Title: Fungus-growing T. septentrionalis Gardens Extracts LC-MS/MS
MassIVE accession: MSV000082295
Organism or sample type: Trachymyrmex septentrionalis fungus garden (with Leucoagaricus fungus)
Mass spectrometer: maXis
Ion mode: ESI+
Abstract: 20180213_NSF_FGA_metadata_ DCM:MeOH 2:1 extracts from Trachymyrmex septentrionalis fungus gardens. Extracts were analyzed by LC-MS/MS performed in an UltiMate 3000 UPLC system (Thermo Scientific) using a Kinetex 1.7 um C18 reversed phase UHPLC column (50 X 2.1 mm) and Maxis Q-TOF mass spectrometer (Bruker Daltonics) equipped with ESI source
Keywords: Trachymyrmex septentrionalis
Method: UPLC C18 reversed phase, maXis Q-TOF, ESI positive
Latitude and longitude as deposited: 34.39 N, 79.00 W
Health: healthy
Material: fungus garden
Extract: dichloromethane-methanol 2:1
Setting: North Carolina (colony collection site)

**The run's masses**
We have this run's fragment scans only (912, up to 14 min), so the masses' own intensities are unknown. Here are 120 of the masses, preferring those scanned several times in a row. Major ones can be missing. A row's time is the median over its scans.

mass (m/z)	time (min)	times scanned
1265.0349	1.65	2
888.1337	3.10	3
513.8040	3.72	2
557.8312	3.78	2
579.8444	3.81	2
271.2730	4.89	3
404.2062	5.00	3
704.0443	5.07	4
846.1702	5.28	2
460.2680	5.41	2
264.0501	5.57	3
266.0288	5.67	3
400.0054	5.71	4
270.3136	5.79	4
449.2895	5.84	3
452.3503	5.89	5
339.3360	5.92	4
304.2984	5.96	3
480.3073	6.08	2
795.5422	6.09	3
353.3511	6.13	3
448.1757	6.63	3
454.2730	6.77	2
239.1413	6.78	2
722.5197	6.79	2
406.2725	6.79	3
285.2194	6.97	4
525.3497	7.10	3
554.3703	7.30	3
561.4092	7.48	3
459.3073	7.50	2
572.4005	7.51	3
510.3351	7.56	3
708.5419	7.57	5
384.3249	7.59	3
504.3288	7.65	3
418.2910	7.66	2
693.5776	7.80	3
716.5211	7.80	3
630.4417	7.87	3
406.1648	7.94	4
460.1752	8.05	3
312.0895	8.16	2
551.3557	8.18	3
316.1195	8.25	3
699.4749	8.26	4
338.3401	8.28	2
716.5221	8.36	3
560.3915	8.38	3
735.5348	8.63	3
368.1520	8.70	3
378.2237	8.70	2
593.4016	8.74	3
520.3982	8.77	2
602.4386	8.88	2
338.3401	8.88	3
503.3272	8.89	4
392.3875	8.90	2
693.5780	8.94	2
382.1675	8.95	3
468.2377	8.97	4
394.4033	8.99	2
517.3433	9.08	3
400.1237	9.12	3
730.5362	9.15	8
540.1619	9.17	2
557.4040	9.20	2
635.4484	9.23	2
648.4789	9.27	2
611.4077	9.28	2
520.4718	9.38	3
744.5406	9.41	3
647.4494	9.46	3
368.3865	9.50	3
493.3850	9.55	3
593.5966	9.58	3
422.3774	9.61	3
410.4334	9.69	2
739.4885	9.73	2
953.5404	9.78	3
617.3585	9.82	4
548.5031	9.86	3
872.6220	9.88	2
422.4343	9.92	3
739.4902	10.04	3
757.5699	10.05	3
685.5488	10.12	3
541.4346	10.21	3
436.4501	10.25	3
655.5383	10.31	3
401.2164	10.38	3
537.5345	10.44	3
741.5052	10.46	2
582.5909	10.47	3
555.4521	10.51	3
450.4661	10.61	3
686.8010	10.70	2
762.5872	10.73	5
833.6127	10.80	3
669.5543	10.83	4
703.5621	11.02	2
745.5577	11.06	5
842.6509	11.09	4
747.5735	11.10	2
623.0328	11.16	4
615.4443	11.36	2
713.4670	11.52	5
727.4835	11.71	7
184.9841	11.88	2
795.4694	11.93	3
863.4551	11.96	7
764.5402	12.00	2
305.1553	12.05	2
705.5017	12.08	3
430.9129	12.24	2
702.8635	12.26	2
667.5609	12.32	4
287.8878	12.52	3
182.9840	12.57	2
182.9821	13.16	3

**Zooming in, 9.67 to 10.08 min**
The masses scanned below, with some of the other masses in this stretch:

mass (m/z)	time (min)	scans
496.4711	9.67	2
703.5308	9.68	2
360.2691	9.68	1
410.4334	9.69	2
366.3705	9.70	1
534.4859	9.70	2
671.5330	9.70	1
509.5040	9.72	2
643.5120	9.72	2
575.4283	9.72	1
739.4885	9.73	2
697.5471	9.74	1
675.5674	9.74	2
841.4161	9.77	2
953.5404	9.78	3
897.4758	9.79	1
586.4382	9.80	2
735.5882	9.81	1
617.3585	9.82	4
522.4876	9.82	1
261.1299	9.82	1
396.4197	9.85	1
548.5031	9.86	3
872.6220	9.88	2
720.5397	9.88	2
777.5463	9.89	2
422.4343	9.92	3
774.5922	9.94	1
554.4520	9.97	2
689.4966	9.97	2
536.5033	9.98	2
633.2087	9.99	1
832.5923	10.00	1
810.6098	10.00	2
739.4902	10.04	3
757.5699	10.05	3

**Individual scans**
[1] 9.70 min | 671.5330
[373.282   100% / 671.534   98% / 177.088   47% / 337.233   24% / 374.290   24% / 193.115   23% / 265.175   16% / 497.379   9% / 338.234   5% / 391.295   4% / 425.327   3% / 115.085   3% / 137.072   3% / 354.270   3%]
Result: Best ion formula, uncertain: C39H72N2NaO5+. Another ion of the same compound would help confirm this.
Annotated peaks:
671.534 = C39H72N2NaO5+ (precursor)
374.290 = C20H40NO5+
373.282 = C21H38N2NaO2+
337.233 = C18H34NaO4+
265.175 = C11H25N2O5+

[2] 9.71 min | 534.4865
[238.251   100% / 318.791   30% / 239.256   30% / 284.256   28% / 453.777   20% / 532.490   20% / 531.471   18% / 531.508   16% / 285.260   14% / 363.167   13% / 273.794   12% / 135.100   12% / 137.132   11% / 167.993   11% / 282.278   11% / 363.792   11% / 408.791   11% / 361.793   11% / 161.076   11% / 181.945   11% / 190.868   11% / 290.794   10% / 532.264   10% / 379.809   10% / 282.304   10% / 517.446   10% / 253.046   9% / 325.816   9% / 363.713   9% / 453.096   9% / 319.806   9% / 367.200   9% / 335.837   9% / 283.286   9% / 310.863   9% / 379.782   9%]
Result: Best ion formula, uncertain: C34H64NO3+. Some main peaks are unassigned, so the spectrum may be mixed.

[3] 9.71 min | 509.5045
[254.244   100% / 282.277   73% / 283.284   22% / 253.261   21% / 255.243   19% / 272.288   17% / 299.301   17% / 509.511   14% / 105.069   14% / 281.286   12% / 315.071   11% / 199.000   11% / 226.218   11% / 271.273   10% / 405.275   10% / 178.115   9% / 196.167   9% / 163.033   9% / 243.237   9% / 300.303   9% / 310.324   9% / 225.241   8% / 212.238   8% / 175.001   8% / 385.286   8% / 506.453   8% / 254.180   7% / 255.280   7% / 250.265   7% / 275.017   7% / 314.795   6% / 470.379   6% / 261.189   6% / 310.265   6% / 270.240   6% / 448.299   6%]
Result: The ion is C32H65N2O2+. This scan alone may not settle the call. Some main peaks are unassigned, so the spectrum may be mixed.

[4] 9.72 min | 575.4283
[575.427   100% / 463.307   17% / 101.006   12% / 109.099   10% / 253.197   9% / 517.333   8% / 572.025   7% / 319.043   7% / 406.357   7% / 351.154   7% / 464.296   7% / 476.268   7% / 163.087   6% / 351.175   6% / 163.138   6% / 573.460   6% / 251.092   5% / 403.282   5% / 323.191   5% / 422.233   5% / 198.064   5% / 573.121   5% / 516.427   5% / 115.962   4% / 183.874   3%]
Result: Best ion formula, uncertain: C33H60NaO6+. This scan alone may not settle the call.

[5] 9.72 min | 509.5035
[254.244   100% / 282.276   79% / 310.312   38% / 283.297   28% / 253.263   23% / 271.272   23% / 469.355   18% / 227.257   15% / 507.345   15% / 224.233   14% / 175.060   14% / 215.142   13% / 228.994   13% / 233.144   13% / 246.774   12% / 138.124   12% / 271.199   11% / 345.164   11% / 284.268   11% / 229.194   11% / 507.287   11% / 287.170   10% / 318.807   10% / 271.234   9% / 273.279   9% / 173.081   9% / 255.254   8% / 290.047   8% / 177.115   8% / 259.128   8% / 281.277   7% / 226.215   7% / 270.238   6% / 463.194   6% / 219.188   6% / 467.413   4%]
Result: The ion is C32H65N2O2+. This scan alone may not settle the call. Some main peaks are unassigned, so the spectrum may be mixed.

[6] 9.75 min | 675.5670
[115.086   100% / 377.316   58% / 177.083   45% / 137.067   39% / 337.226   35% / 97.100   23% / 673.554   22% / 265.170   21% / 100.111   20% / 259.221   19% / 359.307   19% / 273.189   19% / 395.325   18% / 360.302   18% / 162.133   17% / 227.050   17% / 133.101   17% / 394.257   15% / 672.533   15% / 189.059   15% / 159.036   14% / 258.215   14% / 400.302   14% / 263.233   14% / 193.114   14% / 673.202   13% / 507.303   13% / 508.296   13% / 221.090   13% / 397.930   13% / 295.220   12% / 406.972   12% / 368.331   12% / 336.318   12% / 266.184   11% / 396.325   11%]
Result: Fragments with one fitting formula: 115.086 C5H11N2O+, 100.111 C6H14N+, 97.100 C7H13+. No formula scored well. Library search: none.

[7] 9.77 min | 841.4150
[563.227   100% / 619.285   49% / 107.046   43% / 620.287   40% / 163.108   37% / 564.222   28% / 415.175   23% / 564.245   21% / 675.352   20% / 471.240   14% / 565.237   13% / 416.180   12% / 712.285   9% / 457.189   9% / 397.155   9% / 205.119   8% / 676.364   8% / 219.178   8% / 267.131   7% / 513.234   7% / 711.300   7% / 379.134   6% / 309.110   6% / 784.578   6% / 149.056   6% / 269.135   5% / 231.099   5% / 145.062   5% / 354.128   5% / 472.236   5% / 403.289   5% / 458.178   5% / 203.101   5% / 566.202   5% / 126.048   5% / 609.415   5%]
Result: [M+H]+ of C49H60O12; best candidate, uncertain: CC(C)(C)c1cc(CCC(=O)OCC(COC(=O)CCc2ccc(O)cc2)(COC(=O)CCc2ccc(O)cc2)COC(=O)CCc2ccc(O)cc2)cc(C(C)(C)C)c1O. Class: Carboxylic acids and derivatives.
Annotated peaks:
620.287 = C32H44O12+•
564.222 = C28H36O12+•
563.227 = C32H35O9+
513.234 = C25H37O11+
471.240 = C27H35O7+
457.189 = C25H29O8+
416.180 = C30H24O2+•
415.175 = C23H27O7+
379.134 = C26H19O3+
309.110 = C19H17O4+
269.135 = C21H17+
Possible structures for C49H60O12 [M+H]+ (probability):
CC(C)(C)c1cc(CCC(=O)OCC(COC(=O)CCc2ccc(O)cc2)(COC(=O)CCc2ccc(O)cc2)COC(=O)CCc2ccc(O)cc2)cc(C(C)(C)C)c1O, p=60%
other, p=40%

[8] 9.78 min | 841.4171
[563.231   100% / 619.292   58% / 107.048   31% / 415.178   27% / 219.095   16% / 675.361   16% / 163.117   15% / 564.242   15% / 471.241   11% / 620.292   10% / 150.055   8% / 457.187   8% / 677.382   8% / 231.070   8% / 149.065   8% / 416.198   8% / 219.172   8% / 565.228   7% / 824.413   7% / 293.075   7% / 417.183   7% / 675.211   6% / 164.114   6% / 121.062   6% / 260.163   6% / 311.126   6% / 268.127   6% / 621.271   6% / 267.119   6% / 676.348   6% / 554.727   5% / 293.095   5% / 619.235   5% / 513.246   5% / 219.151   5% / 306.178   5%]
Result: Best ion formula, uncertain: C49H61O12+. This scan alone may not settle the call.
Annotated peaks:
677.382 = C44H53O6+ (loss of C5H8O6)
621.271 = C35H41O10+
619.292 = C36H43O9+
565.228 = C28H37O12+
563.231 = C32H35O9+
457.187 = C25H29O8+
415.178 = C23H27O7+
311.126 = C19H19O4+
293.095 = C22H13O+
267.119 = C21H15+
231.070 = C6H15O9+
Possible structures for C49H60O12 [M+H]+ (probability):
CC(C)(C)c1cc(CCC(=O)OCC(COC(=O)CCc2ccc(O)cc2)(COC(=O)CCc2ccc(O)cc2)COC(=O)CCc2ccc(O)cc2)cc(C(C)(C)C)c1O, p=14%
other, p=86%

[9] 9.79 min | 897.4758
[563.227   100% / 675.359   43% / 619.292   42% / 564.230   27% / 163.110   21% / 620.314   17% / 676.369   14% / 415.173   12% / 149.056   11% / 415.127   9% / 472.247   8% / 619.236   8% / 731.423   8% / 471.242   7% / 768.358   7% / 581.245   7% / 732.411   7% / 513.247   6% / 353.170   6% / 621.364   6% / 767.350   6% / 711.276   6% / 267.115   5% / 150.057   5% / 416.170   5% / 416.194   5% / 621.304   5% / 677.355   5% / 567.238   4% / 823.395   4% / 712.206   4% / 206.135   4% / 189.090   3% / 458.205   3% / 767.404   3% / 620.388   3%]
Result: Best ion formula, uncertain: C53H69O12+.
Annotated peaks:
711.276 = C41H43O11+ (loss of C12H26O)
677.355 = C36H53O12+
621.364 = C34H53O10+
621.304 = C36H45O9+
620.314 = C40H44O6+•
619.292 = C36H43O9+
567.238 = C35H35O7+
563.227 = C32H35O9+
513.247 = C29H37O8+
415.127 = C18H23O11+
Possible structures for C53H68O12 [M+H]+ (probability):
CC(C)(C)c1cc(CCC(=O)OCC(COC(=O)CCc2ccc(O)cc2)(COC(=O)CCc2ccc(O)cc2)COC(=O)CCc2cc(C(C)(C)C)c(O)c(C(C)(C)C)c2)ccc1O (in silico), p=14%
other, p=86%

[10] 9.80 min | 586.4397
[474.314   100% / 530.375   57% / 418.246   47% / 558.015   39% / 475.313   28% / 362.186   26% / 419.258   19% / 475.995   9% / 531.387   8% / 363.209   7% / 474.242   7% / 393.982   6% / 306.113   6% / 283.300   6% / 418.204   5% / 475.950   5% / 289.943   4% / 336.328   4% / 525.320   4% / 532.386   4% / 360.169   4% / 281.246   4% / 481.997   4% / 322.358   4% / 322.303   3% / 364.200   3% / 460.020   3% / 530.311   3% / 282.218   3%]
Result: Ion C36H61NO3P+, likely [M+H]+ of C36H60NO3P; structure open. Class: Benzene and substituted derivatives. This scan alone may not settle the call.
Annotated peaks:
530.375 = C32H53NO3P+ (loss of C4H8)
474.314 = C28H45NO3P+ (loss of C8H16)
419.258 = C24H38NO3P+•
363.209 = C21H32O3P+
362.186 = C20H29NO3P+

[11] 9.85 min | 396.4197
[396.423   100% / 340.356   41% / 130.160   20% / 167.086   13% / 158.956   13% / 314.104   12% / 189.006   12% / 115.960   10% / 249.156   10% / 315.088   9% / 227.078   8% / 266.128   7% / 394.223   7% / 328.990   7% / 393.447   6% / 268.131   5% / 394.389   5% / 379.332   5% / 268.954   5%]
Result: Best ion formula, uncertain: C26H54NO+.

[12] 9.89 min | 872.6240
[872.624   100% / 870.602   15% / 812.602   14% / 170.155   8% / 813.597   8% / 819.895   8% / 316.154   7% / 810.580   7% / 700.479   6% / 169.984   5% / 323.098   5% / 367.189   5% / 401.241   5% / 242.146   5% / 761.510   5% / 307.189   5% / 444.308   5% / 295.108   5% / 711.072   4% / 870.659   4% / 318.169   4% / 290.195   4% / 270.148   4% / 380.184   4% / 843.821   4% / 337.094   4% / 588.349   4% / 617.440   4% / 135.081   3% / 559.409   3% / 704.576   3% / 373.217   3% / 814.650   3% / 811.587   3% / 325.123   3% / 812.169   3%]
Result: Losses from the precursor: C2H4O2 to 812.602. Fragments with one fitting formula: 170.155 C10H20NO+. No formula scored well. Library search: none.

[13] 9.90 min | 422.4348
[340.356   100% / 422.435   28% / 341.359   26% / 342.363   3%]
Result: [M+H]+ of C28H55NO; probably N-cyclohexyldocosanamide, CCCCCCCCCCCCCCCCCCCCCC(=O)NC1CCCCC1 or a near isomer. Class: Fatty Acyls.
Annotated peaks:
422.435 = C28H56NO+ (precursor)
340.356 = C22H46NO+ (loss of C6H10)

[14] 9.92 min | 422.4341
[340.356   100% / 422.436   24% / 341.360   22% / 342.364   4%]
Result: [M+H]+ of C28H55NO; probably N-cyclohexyldocosanamide, CCCCCCCCCCCCCCCCCCCCCC(=O)NC1CCCCC1 or a near isomer. Class: Fatty Acyls.
Annotated peaks:
422.436 = C28H56NO+ (precursor)
340.356 = C22H46NO+ (loss of C6H10)

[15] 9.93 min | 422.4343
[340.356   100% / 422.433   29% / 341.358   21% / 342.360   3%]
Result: [M+H]+ of C28H55NO; probably N-cyclohexyldocosanamide, CCCCCCCCCCCCCCCCCCCCCC(=O)NC1CCCCC1 or a near isomer. Class: Fatty Acyls.
Annotated peaks:
422.433 = C28H56NO+ (precursor)
340.356 = C22H46NO+ (loss of C6H10)

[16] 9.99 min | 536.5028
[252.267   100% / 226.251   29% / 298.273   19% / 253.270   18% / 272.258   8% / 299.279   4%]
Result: The ion is C34H66NO3+.
Annotated peaks:
298.273 = C18H36NO2+
272.258 = C16H34NO2+
252.267 = C17H34N+
226.251 = C15H32N+
Possible structures for C34H65NO3 [M+H]+ (probability):
2-(hexadecanoylamino)octadec-4-enoic acid, CCCCCCCCCCCCCC=CCC(NC(=O)CCCCCCCCCCCCCCC)C(=O)O, p=28%
N-[(1E,3E)-1,2-dihydroxyoctadeca-1,3-dienyl]hexadecanamide, CCCCCCCCCCCCCCC=CC(O)=C(O)NC(=O)CCCCCCCCCCCCCCC, p=4%
CCCCCCCCC=CCCCCCCCC(=O)NC(CCCCCCCCCCCCCC)C(=O)O (in silico), p=3%
other, p=65%

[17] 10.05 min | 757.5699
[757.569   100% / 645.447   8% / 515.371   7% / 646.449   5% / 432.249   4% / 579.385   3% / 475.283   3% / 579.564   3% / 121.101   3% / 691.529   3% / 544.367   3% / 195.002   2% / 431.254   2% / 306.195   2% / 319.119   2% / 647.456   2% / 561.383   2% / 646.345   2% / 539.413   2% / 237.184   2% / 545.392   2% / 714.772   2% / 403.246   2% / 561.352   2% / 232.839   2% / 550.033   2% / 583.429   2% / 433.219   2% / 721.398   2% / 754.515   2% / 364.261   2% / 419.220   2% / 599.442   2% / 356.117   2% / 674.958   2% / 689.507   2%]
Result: Losses from the precursor: C5H8 to 689.507. Fragments with one fitting formula: 121.101 C9H13+. No formula scored well. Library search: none.

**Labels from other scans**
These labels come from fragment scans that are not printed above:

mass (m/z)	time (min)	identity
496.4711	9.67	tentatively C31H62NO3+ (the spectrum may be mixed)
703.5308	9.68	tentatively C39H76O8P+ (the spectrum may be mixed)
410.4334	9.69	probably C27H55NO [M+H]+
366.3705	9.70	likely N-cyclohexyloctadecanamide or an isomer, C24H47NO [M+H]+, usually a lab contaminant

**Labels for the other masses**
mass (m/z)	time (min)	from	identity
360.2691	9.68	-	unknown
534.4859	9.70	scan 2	tentatively C34H64NO3+ (the spectrum may be mixed)
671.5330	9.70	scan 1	tentatively C39H72N2NaO5+
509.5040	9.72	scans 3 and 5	probably C32H65N2O2+ (the spectrum may be mixed)
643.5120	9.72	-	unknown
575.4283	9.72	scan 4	tentatively C33H60NaO6+
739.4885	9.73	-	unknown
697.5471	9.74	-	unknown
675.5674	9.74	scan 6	unknown
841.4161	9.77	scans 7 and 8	tentatively CC(C)(C)c1cc(CCC(=O)OCC(COC(=O)CCc2ccc(O)cc2)(COC(=O)CCc2ccc(O)cc2)COC(=O)CCc2ccc(O)cc2)cc(C(C)(C)C)c1O, C49H60O12 [M+H]+, usually a lab contaminant
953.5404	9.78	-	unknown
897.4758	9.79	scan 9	tentatively C53H69O12+
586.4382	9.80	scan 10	probably C36H60NO3P [M+H]+
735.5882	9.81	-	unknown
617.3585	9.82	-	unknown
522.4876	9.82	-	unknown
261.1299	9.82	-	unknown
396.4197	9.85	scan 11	tentatively C26H54NO+
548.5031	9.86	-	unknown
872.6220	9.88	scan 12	unknown
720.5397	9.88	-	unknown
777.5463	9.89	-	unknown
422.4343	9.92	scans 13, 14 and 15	likely N-cyclohexyldocosanamide or an isomer, C28H55NO [M+H]+, usually a lab contaminant
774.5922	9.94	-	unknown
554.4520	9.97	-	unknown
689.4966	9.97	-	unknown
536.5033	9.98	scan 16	C34H66NO3+
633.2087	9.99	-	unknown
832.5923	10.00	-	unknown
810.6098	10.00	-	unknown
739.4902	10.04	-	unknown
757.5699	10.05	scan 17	unknown